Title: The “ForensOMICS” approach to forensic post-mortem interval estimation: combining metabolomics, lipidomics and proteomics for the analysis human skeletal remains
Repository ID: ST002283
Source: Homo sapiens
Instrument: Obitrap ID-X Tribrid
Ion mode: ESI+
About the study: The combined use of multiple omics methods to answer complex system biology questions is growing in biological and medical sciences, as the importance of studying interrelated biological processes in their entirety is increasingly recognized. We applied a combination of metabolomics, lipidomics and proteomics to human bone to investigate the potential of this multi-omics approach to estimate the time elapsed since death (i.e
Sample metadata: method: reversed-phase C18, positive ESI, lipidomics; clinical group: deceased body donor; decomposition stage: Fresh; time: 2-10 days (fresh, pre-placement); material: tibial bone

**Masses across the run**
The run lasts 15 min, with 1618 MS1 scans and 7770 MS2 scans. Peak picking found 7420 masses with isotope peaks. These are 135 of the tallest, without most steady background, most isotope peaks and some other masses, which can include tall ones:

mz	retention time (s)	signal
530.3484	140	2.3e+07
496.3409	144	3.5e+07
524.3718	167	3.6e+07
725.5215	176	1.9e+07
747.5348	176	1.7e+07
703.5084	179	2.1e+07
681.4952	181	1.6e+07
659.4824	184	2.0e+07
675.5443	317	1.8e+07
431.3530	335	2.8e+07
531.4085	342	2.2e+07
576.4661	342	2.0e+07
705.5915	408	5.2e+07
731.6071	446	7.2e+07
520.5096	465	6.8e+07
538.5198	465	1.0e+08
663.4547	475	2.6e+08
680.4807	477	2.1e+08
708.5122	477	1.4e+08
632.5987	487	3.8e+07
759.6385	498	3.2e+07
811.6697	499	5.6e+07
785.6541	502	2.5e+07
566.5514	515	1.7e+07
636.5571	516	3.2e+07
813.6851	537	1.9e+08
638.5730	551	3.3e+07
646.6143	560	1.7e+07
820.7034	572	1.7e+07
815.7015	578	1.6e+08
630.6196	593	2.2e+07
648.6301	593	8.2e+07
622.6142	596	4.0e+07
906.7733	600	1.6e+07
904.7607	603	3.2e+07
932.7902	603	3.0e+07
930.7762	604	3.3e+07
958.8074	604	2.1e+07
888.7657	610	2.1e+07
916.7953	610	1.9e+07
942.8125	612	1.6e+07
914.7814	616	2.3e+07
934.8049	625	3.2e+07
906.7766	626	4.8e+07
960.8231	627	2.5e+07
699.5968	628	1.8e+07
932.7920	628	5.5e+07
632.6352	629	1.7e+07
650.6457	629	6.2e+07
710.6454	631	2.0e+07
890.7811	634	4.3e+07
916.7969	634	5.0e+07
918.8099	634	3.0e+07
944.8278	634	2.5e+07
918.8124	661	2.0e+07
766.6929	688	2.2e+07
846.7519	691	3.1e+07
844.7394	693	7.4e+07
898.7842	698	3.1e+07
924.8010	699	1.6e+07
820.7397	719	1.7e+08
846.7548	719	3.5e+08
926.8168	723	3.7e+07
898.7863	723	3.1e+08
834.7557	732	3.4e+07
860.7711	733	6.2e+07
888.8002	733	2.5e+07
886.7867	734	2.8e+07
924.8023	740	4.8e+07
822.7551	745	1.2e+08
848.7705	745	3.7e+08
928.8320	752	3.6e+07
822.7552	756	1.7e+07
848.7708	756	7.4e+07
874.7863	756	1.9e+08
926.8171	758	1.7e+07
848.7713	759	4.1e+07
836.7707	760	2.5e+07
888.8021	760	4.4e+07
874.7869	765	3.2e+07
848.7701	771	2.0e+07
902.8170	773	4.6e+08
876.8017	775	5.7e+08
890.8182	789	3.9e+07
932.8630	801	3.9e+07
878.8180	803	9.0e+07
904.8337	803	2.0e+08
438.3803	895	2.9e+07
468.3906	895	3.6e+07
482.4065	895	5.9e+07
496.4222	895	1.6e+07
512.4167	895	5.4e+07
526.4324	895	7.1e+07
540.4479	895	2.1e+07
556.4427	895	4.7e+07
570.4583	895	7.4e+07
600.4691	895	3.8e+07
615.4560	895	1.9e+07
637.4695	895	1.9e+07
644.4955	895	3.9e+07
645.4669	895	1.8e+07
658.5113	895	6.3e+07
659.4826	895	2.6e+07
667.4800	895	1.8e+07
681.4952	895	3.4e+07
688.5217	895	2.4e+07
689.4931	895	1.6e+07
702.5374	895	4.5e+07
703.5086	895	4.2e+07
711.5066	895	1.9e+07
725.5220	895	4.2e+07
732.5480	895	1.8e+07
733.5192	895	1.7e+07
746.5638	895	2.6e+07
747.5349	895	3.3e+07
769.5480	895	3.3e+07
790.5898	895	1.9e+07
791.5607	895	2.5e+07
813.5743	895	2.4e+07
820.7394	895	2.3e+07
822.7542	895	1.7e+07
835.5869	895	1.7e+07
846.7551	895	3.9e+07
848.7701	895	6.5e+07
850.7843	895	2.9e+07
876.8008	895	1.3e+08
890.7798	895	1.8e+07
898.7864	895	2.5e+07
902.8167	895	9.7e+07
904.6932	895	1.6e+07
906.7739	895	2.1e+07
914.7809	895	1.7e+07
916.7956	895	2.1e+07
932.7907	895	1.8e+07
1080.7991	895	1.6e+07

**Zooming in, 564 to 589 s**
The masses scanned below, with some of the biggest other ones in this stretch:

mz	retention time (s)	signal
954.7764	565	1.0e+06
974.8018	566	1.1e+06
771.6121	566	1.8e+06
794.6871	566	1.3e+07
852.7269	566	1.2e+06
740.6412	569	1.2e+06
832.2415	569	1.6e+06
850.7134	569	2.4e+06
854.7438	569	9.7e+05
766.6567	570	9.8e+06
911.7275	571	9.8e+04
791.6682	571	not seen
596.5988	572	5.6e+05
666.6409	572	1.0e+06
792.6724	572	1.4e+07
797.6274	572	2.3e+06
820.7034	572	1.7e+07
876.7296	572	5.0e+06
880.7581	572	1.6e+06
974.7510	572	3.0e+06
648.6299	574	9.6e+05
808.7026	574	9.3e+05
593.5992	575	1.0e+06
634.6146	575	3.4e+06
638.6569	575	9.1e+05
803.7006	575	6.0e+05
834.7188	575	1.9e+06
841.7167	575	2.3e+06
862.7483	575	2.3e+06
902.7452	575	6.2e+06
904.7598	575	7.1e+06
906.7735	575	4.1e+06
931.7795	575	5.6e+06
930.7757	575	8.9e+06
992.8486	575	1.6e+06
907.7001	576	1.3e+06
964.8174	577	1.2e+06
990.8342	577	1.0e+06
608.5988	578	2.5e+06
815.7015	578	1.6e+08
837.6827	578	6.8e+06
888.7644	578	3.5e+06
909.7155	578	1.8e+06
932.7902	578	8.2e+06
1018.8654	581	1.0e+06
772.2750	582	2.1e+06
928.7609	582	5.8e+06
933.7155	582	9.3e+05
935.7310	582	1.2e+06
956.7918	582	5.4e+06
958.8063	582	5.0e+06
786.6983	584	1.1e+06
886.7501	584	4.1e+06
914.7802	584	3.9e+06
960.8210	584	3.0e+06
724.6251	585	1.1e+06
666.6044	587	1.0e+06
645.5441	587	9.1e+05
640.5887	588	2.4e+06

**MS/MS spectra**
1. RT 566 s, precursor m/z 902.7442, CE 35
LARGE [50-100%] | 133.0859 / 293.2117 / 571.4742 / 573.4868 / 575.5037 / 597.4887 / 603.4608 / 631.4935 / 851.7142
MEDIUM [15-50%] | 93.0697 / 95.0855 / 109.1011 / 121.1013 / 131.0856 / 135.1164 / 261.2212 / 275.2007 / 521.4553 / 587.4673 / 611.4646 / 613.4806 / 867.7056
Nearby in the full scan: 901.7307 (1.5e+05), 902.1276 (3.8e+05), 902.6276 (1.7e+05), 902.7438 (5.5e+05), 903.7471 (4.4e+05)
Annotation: Ion C55H100NO8+, likely [M+NH4]+ of C55H96O8; structure open. Estimated probability 0.91. Class: Glycerolipids.
Fragment ions:
- 93.0697 = C7H9+
- 95.0855 = C7H11+
- 109.1011 = C8H13+
- 121.1013 = C9H13+
- 131.0856 = C10H11+
- 135.1164 = C10H15+
- 261.2212 = C18H29O+
- 275.2007 = C18H27O2+
- 293.2117 = C18H29O3+
- 521.4553 = C33H61O4+
- 573.4868 = C37H65O4+
- 575.5037 = C37H67O4+
- 587.4673 = C37H63O5+
- 597.4887 = C39H65O4+
- 603.4608 = C37H63O6+
- 613.4806 = C39H65O5+
- 631.4935 = C39H67O6+
- 867.7056 = C55H95O7+ (H2O + NH3 lost)

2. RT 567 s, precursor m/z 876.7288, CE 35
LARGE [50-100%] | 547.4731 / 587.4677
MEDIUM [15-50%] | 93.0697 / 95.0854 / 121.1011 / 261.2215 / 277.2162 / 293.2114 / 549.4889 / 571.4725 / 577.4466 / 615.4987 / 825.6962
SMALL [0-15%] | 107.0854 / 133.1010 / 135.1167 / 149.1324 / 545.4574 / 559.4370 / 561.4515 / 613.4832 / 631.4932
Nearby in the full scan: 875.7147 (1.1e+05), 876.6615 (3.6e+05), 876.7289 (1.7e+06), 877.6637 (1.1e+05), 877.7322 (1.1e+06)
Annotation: Best ion formula, uncertain: C53H98NO8+.
Fragment ions:
- 93.0697 = C7H9+
- 95.0854 = C7H11+
- 107.0854 = C8H11+
- 121.1011 = C9H13+
- 135.1167 = C10H15+
- 149.1324 = C11H17+
- 261.2215 = C18H29O+
- 277.2162 = C18H29O2+
- 293.2114 = C18H29O3+
- 545.4574 = C35H61O4+
- 547.4731 = C35H63O4+
- 549.4889 = C35H65O4+
- 559.4370 = C35H59O5+
- 561.4515 = C35H61O5+
- 571.4725 = C37H63O4+
- 577.4466 = C35H61O6+
- 587.4677 = C37H63O5+
- 615.4987 = C39H67O5+
- 631.4932 = C39H67O6+

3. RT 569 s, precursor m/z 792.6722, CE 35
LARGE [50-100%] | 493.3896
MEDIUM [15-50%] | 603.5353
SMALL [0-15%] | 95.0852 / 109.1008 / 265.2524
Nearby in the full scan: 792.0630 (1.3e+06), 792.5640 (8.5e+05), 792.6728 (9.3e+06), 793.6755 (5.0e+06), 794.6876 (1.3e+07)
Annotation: Ion C48H90NO7+, likely [M+NH4]+ of C48H86O7; structure open. Estimated probability 0.97. Class: Glycerolipids.
Fragment ions:
- 109.1008 = C8H13+
- 265.2524 = C18H33O+
- 493.3896 = C30H53O5+
- 603.5353 = C39H71O4+

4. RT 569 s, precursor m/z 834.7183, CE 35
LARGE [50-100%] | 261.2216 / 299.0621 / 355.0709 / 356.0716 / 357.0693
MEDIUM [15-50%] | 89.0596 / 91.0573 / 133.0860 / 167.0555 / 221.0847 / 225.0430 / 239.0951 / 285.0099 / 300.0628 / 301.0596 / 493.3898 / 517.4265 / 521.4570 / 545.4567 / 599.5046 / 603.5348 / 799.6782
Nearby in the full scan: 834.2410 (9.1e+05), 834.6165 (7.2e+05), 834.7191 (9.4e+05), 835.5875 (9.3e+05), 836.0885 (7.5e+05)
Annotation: Mass differences fit H2O + NH3 to 799.6782. Low-mass fragments fit 89.0596 C4H9O2+. Often a marker: 89.0596 (polyethylene glycol unit); isomers are possible. No formula scored well. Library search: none. The spectrum may be mixed.

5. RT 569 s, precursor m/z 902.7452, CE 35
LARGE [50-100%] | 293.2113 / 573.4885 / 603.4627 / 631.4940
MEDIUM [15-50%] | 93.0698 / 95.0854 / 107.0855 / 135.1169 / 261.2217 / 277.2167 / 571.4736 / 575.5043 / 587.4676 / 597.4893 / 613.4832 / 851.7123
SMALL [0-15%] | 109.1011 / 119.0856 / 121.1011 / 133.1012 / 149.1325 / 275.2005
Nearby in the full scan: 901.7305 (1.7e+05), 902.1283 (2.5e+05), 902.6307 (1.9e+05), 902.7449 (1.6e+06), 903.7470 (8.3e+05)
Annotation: Ion C55H100NO8+, likely [M+NH4]+ of C55H96O8; structure open. Estimated probability 0.95. Class: Glycerolipids.
Fragment ions:
- 93.0698 = C7H9+
- 95.0854 = C7H11+
- 107.0855 = C8H11+
- 109.1011 = C8H13+
- 119.0856 = C9H11+
- 121.1011 = C9H13+
- 135.1169 = C10H15+
- 149.1325 = C11H17+
- 261.2217 = C18H29O+
- 275.2005 = C18H27O2+
- 277.2167 = C18H29O2+
- 293.2113 = C18H29O3+
- 571.4736 = C37H63O4+
- 573.4885 = C37H65O4+
- 575.5043 = C37H67O4+
- 587.4676 = C37H63O5+
- 597.4893 = C39H65O4+
- 603.4627 = C37H63O6+
- 613.4832 = C39H65O5+
- 631.4940 = C39H67O6+

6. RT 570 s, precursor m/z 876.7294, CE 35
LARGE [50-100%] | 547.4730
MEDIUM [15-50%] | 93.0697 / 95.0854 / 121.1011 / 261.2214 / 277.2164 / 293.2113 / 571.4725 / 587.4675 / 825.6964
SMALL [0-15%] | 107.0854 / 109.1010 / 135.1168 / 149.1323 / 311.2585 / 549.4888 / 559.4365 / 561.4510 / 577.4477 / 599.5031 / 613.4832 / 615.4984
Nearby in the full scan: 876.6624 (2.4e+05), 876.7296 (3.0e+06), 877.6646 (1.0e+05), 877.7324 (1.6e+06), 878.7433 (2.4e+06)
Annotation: Best ion formula, uncertain: C53H98NO8+.
Fragment ions:
- 93.0697 = C7H9+
- 95.0854 = C7H11+
- 107.0854 = C8H11+
- 109.1010 = C8H13+
- 121.1011 = C9H13+
- 135.1168 = C10H15+
- 149.1323 = C11H17+
- 261.2214 = C18H29O+
- 277.2164 = C18H29O2+
- 293.2113 = C18H29O3+
- 311.2585 = C19H35O3+
- 547.4730 = C35H63O4+
- 549.4888 = C35H65O4+
- 559.4365 = C35H59O5+
- 561.4510 = C35H61O5+
- 571.4725 = C37H63O4+
- 577.4477 = C35H61O6+
- 587.4675 = C37H63O5+
- 599.5031 = C39H67O4+
- 615.4984 = C39H67O5+

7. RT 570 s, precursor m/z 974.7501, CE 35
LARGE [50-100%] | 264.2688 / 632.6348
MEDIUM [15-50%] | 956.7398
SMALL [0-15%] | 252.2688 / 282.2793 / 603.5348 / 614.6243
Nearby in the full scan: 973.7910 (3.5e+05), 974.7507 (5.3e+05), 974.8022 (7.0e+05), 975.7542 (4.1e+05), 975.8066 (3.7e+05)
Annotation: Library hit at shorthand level: Hex2Cer 18:1;O2/24:0 | C54H103NO13 | [M+H]+. Double-bond positions are not determined.
Fragment ions:
- 252.2688 = C17H34N+
- 264.2688 = C18H34N+
- 282.2793 = C18H36NO+
- 614.6243 = C42H80NO+
- 632.6348 = C42H82NO2+
- 956.7398 = C54H102NO12+ (H2O lost)

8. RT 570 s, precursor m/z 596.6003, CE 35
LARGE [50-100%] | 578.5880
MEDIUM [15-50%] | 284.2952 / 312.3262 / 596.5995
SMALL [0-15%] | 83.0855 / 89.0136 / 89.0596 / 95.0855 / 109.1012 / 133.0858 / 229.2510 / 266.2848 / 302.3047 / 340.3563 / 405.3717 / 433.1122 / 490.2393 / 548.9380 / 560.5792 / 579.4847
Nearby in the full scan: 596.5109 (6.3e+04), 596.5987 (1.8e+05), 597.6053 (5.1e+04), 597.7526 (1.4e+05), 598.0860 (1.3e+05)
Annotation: Level 3: C38H77NO3 | [M+H]+ | Cer 38:0;O2 or isomer. Belongs to ceramide.
Fragment ions:
- 95.0855 = C7H11+
- 109.1012 = C8H13+
- 266.2848 = C18H36N+
- 284.2952 = C18H38NO+
- 302.3047 = C18H40NO2+
- 312.3262 = C20H42NO+
- 578.5880 = C38H76NO2+ (H2O lost)
- 596.5995 = C38H78NO3+ precursor

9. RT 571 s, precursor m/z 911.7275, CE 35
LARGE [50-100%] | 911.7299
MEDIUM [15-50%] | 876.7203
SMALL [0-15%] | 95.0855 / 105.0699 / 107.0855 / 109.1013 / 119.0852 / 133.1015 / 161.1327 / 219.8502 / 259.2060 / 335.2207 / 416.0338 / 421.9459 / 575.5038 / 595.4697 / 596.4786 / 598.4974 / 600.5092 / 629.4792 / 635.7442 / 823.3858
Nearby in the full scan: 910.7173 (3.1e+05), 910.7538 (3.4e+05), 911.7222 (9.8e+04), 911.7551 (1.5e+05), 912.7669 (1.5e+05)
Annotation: Best ion formula, uncertain: C55H100NaO8+. The spectrum may be mixed.
Fragment ions:
- 95.0855 = C7H11+
- 105.0699 = C8H9+
- 107.0855 = C8H11+
- 109.1013 = C8H13+
- 119.0852 = C9H11+
- 161.1327 = C12H17+
- 259.2060 = C18H27O+
- 335.2207 = C20H31O4+
- 575.5038 = C37H67O4+
- 595.4697 = C37H64NaO4+
- 596.4786 = C37H65NaO4+•
- 598.4974 = C39H66O4+•
- 629.4792 = C39H65O6+
- 911.7299 = C55H100NaO8+ precursor

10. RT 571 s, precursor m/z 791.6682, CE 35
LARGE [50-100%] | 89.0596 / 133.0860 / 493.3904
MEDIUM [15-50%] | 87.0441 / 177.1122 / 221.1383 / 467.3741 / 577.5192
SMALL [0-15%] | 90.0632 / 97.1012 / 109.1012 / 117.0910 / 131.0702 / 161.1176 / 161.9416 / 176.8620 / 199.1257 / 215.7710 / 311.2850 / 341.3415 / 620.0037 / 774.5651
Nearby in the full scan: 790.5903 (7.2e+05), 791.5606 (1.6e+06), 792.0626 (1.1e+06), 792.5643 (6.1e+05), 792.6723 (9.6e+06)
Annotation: Low-mass fragments fit 161.1176 C8H17O3+, 131.0702 C6H11O3+, 117.0910 C6H13O2+, 109.1012 C8H13+, 89.0596 C4H9O2+, 87.0441 C4H7O2+. Often a marker: 89.0596 (polyethylene glycol unit); isomers are possible. No formula scored well. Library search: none.

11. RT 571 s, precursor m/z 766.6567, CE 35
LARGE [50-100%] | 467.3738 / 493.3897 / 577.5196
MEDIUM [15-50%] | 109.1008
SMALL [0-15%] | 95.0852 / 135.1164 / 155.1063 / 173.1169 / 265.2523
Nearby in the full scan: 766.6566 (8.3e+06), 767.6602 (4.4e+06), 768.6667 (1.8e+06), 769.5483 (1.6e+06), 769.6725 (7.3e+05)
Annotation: Best ion formula, uncertain: C46H88NO7+.
Fragment ions:
- 95.0852 = C7H11+
- 109.1008 = C8H13+
- 173.1169 = C9H17O3+
- 265.2523 = C18H33O+
- 467.3738 = C28H51O5+
- 493.3897 = C30H53O5+
- 577.5196 = C37H69O4+

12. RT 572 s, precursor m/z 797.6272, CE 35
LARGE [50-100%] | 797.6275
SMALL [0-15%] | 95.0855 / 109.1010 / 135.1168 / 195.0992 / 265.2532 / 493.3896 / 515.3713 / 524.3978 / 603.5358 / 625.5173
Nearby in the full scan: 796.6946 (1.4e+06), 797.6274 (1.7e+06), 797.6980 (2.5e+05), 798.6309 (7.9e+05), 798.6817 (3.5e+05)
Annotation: Comes out with scan 3, and the two masses fit one molecule, C48H86O7, as [M+NH4]+ there and [M+Na]+ here. The ion is then C48H86NaO7+.
Fragment ions:
- 95.0855 = C7H11+
- 109.1010 = C8H13+
- 135.1168 = C10H15+
- 195.0992 = C9H16NaO3+
- 265.2532 = C18H33O+
- 493.3896 = C30H53O5+
- 603.5358 = C39H71O4+
- 797.6275 = C48H86NaO7+ precursor

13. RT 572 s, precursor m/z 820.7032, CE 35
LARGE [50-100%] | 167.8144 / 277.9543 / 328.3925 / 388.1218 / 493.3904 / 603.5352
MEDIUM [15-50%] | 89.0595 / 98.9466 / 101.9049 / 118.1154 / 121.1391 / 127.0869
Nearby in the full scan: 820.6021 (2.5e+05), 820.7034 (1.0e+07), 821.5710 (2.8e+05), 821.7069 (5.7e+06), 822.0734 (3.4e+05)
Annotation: Composition C50H94NO7+; not identified further. This scan alone may not settle the call.

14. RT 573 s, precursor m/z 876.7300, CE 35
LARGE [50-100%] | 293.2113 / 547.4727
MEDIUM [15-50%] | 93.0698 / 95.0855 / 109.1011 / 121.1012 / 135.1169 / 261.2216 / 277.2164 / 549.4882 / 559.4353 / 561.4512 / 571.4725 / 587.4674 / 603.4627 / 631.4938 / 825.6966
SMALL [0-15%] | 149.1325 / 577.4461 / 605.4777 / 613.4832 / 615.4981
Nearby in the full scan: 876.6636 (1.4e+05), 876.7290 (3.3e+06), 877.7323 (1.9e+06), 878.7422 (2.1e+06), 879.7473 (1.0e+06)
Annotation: Best ion formula, uncertain: C53H98NO8+.
Fragment ions:
- 93.0698 = C7H9+
- 95.0855 = C7H11+
- 109.1011 = C8H13+
- 121.1012 = C9H13+
- 135.1169 = C10H15+
- 149.1325 = C11H17+
- 261.2216 = C18H29O+
- 277.2164 = C18H29O2+
- 293.2113 = C18H29O3+
- 547.4727 = C35H63O4+
- 549.4882 = C35H65O4+
- 559.4353 = C35H59O5+
- 561.4512 = C35H61O5+
- 571.4725 = C37H63O4+
- 577.4461 = C35H61O6+
- 587.4674 = C37H63O5+
- 603.4627 = C37H63O6+
- 605.4777 = C37H65O6+
- 615.4981 = C39H67O5+
- 631.4938 = C39H67O6+

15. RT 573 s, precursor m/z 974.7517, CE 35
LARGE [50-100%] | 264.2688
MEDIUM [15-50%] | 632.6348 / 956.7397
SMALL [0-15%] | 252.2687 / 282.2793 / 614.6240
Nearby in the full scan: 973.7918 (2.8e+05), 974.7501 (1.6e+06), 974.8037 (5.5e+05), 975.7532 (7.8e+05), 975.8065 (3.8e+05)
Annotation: Lipid Hex2Cer 18:1;O2/24:0 (C54H103NO13, [M+H]+), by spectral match. Class: dihexosylceramide.
Fragment ions:
- 252.2687 = C17H34N+
- 264.2688 = C18H34N+
- 282.2793 = C18H36NO+
- 614.6240 = C42H80NO+

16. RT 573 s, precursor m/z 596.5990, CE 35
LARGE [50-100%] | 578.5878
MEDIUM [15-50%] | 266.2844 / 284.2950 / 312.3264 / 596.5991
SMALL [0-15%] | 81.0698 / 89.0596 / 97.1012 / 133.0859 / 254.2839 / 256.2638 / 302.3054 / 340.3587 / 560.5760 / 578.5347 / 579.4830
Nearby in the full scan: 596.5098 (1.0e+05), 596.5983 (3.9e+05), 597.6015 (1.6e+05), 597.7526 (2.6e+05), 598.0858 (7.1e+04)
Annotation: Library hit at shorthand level: Cer 38:0;O2 | C38H77NO3 | [M+H]+.
Fragment ions:
- 97.1012 = C7H13+
- 254.2839 = C17H36N+
- 256.2638 = C16H34NO+
- 266.2844 = C18H36N+
- 284.2950 = C18H38NO+
- 302.3054 = C18H40NO2+
- 312.3264 = C20H42NO+
- 340.3587 = C22H46NO+
- 560.5760 = C38H74NO+ (2 H2O lost)
- 578.5878 = C38H76NO2+ (H2O lost)
- 596.5991 = C38H78NO3+ precursor

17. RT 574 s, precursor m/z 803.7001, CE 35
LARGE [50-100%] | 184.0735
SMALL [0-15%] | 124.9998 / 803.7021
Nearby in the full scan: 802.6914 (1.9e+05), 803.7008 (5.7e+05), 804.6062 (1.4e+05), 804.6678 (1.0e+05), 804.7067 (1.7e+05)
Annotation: Ion C46H96N2O6P+, likely [M+H]+ of C46H95N2O6P; structure open. Estimated probability 1.00. Class: Sphingolipids.
Fragment ions:
- 124.9998 = C2H6O4P+
- 184.0735 = C5H15NO4P+
- 803.7021 = C46H96N2O6P+ precursor

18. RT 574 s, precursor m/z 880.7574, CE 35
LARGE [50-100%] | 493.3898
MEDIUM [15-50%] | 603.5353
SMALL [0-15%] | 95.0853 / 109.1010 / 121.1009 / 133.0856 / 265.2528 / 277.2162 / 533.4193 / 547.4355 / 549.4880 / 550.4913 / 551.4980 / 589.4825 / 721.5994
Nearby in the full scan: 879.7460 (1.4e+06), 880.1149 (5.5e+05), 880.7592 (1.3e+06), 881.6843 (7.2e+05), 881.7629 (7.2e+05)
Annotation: Low-mass fragments fit 109.1010 C8H13+, 95.0853 C7H11+. No formula scored well. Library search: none.

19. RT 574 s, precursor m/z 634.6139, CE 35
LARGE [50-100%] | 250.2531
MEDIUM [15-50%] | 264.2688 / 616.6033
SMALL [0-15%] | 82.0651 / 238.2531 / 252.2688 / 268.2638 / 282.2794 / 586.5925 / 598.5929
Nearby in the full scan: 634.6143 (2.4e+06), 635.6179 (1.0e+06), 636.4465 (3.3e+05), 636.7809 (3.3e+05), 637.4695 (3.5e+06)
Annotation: Fragments are those of a ceramide. Mass fits Cer 41:2;O2, C41H79NO3, as [M+H]+. Sum composition; the individual chains are not resolved.
Fragment ions:
- 82.0651 = C5H8N+
- 238.2531 = C16H32N+
- 250.2531 = C17H32N+
- 252.2688 = C17H34N+
- 264.2688 = C18H34N+
- 268.2638 = C17H34NO+
- 282.2794 = C18H36NO+
- 598.5929 = C41H76NO+ (2 H2O lost)
- 616.6033 = C41H78NO2+ (H2O lost)

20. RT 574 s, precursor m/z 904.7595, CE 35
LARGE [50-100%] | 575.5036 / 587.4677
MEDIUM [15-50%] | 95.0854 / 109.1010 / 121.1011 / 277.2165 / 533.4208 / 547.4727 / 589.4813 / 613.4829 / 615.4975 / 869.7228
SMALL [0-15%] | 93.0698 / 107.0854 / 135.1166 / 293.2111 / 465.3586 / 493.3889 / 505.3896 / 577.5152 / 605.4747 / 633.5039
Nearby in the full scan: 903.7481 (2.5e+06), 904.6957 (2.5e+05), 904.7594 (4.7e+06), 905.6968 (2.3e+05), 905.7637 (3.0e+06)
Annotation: Best ion formula, uncertain: C55H102NO8+.
Fragment ions:
- 93.0698 = C7H9+
- 95.0854 = C7H11+
- 107.0854 = C8H11+
- 109.1010 = C8H13+
- 121.1011 = C9H13+
- 135.1166 = C10H15+
- 277.2165 = C18H29O2+
- 293.2111 = C18H29O3+
- 465.3586 = C28H49O5+
- 493.3889 = C30H53O5+
- 505.3896 = C31H53O5+
- 533.4208 = C33H57O5+
- 547.4727 = C35H63O4+
- 575.5036 = C37H67O4+
- 587.4677 = C37H63O5+
- 589.4813 = C37H65O5+
- 615.4975 = C39H67O5+
- 869.7228 = C55H97O7+ (H2O + NH3 lost)

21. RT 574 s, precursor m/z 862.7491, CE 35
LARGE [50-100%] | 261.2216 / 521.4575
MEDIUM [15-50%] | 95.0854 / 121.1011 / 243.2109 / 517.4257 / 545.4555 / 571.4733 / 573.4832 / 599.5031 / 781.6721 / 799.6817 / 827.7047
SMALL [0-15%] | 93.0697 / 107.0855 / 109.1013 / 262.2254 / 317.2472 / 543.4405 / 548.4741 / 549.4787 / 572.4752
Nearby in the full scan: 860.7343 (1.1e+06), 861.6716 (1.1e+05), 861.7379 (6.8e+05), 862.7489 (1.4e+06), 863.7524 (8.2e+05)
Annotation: Low-mass fragments fit 121.1011 C9H13+, 109.1013 C8H13+, 107.0855 C8H11+, 95.0854 C7H11+, 93.0697 C7H9+. No formula scored well. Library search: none.

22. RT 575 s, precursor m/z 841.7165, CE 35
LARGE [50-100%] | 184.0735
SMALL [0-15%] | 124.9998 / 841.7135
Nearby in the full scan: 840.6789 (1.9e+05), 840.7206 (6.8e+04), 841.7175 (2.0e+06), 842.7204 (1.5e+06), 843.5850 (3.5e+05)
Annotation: [M+H]+ of SM 44:2;O2, C49H97N2O6P. Estimated probability 1.00.
Fragment ions:
- 124.9998 = C2H6O4P+
- 184.0735 = C5H15NO4P+
- 841.7135 = C49H98N2O6P+ precursor

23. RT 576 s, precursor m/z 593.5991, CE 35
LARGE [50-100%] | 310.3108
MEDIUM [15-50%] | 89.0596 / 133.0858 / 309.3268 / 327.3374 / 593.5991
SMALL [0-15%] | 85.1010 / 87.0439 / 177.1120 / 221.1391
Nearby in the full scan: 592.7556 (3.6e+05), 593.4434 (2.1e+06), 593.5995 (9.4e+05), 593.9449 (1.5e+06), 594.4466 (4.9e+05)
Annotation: Tentatively CCCCCCCCCCCCCCCCCC(=O)NCCNC(=O)CCCCCCCCCCCCCCCCC or a related isomer (C38H76N2O2, [M+H]+). Estimated probability 0.64. Class: Fatty Acyls. The spectrum may be mixed.
Fragment ions:
- 87.0439 = C4H7O2+
- 309.3268 = C20H41N2+
- 310.3108 = C20H40NO+
- 327.3374 = C20H43N2O+
- 593.5991 = C38H77N2O2+ precursor

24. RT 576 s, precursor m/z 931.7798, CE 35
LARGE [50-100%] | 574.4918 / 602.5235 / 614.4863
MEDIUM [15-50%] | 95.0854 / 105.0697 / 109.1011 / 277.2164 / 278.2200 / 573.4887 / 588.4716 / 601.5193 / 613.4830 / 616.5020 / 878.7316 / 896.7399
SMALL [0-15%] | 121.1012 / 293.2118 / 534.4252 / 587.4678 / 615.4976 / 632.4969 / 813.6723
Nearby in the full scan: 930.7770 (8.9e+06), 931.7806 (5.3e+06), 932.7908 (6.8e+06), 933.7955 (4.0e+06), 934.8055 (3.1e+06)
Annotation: Best ion formula, uncertain: C57H104NO8+. What was isolated is the M+1 isotope of that ion.

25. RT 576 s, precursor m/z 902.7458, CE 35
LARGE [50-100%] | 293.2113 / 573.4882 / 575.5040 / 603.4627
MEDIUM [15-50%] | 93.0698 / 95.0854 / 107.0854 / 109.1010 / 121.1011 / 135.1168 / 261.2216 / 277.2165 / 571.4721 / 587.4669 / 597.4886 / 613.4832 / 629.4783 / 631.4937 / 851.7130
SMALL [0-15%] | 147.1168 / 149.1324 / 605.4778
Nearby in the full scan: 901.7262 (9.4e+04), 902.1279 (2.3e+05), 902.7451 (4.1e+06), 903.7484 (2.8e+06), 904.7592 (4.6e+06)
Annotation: Ion C55H100NO8+, likely [M+NH4]+ of C55H96O8; structure open. Estimated probability 0.96. Class: Glycerolipids.
Fragment ions:
- 93.0698 = C7H9+
- 95.0854 = C7H11+
- 107.0854 = C8H11+
- 109.1010 = C8H13+
- 121.1011 = C9H13+
- 135.1168 = C10H15+
- 147.1168 = C11H15+
- 149.1324 = C11H17+
- 261.2216 = C18H29O+
- 277.2165 = C18H29O2+
- 293.2113 = C18H29O3+
- 571.4721 = C37H63O4+
- 573.4882 = C37H65O4+
- 575.5040 = C37H67O4+
- 587.4669 = C37H63O5+
- 597.4886 = C39H65O4+
- 603.4627 = C37H63O6+
- 605.4778 = C37H65O6+
- 613.4832 = C39H65O5+
- 629.4783 = C39H65O6+
- 631.4937 = C39H67O6+

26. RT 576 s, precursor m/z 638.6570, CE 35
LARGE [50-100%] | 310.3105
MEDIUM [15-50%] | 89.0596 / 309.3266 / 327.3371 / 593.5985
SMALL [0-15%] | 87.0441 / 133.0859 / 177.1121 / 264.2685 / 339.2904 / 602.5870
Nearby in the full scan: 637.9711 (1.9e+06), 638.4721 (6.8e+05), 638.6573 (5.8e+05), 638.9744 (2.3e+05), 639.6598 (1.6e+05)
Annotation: Mass differences fit C2H7N to 593.5985. Low-mass fragments fit 89.0596 C4H9O2+. Often a marker: 89.0596 (polyethylene glycol unit); isomers are possible. No formula scored well. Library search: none. The spectrum may be mixed.

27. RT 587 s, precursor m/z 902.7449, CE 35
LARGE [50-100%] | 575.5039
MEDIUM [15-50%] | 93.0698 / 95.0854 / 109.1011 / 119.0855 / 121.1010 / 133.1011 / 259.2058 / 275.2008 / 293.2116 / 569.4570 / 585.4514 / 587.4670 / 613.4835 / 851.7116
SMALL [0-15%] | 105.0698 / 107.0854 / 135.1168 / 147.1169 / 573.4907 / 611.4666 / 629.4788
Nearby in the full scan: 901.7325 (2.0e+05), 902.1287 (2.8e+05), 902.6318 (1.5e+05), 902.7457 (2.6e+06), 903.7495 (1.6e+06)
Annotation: Best ion formula, uncertain: C55H100NO8+.
Fragment ions:
- 93.0698 = C7H9+
- 95.0854 = C7H11+
- 105.0698 = C8H9+
- 107.0854 = C8H11+
- 109.1011 = C8H13+
- 119.0855 = C9H11+
- 121.1010 = C9H13+
- 135.1168 = C10H15+
- 147.1169 = C11H15+
- 259.2058 = C18H27O+
- 275.2008 = C18H27O2+
- 293.2116 = C18H29O3+
- 569.4570 = C37H61O4+
- 575.5039 = C37H67O4+
- 585.4514 = C37H61O5+
- 587.4670 = C37H63O5+
- 613.4835 = C39H65O5+
- 629.4788 = C39H65O6+

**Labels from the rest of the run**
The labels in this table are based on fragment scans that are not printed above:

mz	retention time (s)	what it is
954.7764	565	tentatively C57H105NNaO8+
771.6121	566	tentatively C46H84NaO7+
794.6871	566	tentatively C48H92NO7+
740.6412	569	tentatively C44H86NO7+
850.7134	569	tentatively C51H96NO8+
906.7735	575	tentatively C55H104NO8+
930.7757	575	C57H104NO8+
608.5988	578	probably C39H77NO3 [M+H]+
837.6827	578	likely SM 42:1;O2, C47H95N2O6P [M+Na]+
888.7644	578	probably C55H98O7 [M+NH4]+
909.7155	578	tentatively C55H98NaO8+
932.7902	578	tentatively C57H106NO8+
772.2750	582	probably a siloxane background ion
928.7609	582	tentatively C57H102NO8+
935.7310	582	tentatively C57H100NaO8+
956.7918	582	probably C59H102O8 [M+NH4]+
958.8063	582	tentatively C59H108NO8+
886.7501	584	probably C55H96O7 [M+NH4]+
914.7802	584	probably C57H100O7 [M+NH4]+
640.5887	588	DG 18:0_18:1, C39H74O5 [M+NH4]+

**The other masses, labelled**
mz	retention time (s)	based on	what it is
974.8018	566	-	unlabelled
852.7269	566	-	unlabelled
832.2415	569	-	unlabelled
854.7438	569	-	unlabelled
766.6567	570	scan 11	tentatively C46H88NO7+
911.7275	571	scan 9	tentatively C55H100NaO8+ (the spectrum may be mixed)
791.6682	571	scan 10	unlabelled
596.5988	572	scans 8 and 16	putatively Cer 38:0;O2, C38H77NO3 [M+H]+
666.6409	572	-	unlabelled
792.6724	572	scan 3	probably C48H86O7 [M+NH4]+
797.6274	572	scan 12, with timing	probably [M+Na]+ of the molecule that gives 792.6724 (C48H86O7)
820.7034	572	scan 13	probably C50H94NO7+
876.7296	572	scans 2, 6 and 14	tentatively C53H98NO8+
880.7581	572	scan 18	unlabelled
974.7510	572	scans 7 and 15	putatively Hex2Cer 18:1;O2/24:0, C54H103NO13 [M+H]+
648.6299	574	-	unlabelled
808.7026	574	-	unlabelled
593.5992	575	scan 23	tentatively CCCCCCCCCCCCCCCCCC(=O)NCCNC(=O)CCCCCCCCCCCCCCCCC or an isomer, C38H76N2O2 [M+H]+ (the spectrum may be mixed), usually a lab contaminant
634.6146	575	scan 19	Cer 41:2;O2, C41H79NO3 [M+H]+
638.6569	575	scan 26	unlabelled
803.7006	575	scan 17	probably C46H95N2O6P [M+H]+
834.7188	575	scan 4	unlabelled
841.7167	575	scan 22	SM 44:2;O2, C49H97N2O6P [M+H]+
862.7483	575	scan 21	unlabelled
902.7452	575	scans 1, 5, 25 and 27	probably C55H96O8 [M+NH4]+
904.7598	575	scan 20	tentatively C55H102NO8+
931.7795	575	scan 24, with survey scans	probably an isotope peak of 930.7757
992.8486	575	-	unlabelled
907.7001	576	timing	probably [M+Na]+ of the molecule that gives 902.7452 (C55H96O8)
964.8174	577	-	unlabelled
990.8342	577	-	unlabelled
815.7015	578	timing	probably [M+H]+ of the molecule that gives 837.6827 (likely SM 42:1;O2)
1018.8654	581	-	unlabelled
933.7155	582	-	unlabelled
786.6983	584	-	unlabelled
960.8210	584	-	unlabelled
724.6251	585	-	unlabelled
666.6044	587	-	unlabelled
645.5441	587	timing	probably [M+Na]+ of the molecule that gives 640.5887 (DG 18:0_18:1)

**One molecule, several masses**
- At 572 s, 2 masses probably come from one molecule, C48H86O7: 792.6724 [M+NH4]+ and 797.6274 [M+Na]+.
- At 575 s, 2 masses probably come from one molecule, C55H96O8: 902.7452 [M+NH4]+ and 907.7001 [M+Na]+.
- At 578 s, 2 masses probably come from one molecule, likely SM 42:1;O2 (C47H95N2O6P): 837.6827 [M+Na]+ and 815.7015 [M+H]+.
- At 588 s, 2 masses probably come from one molecule, DG 18:0_18:1 (C39H74O5): 640.5887 [M+NH4]+ and 645.5441 [M+Na]+.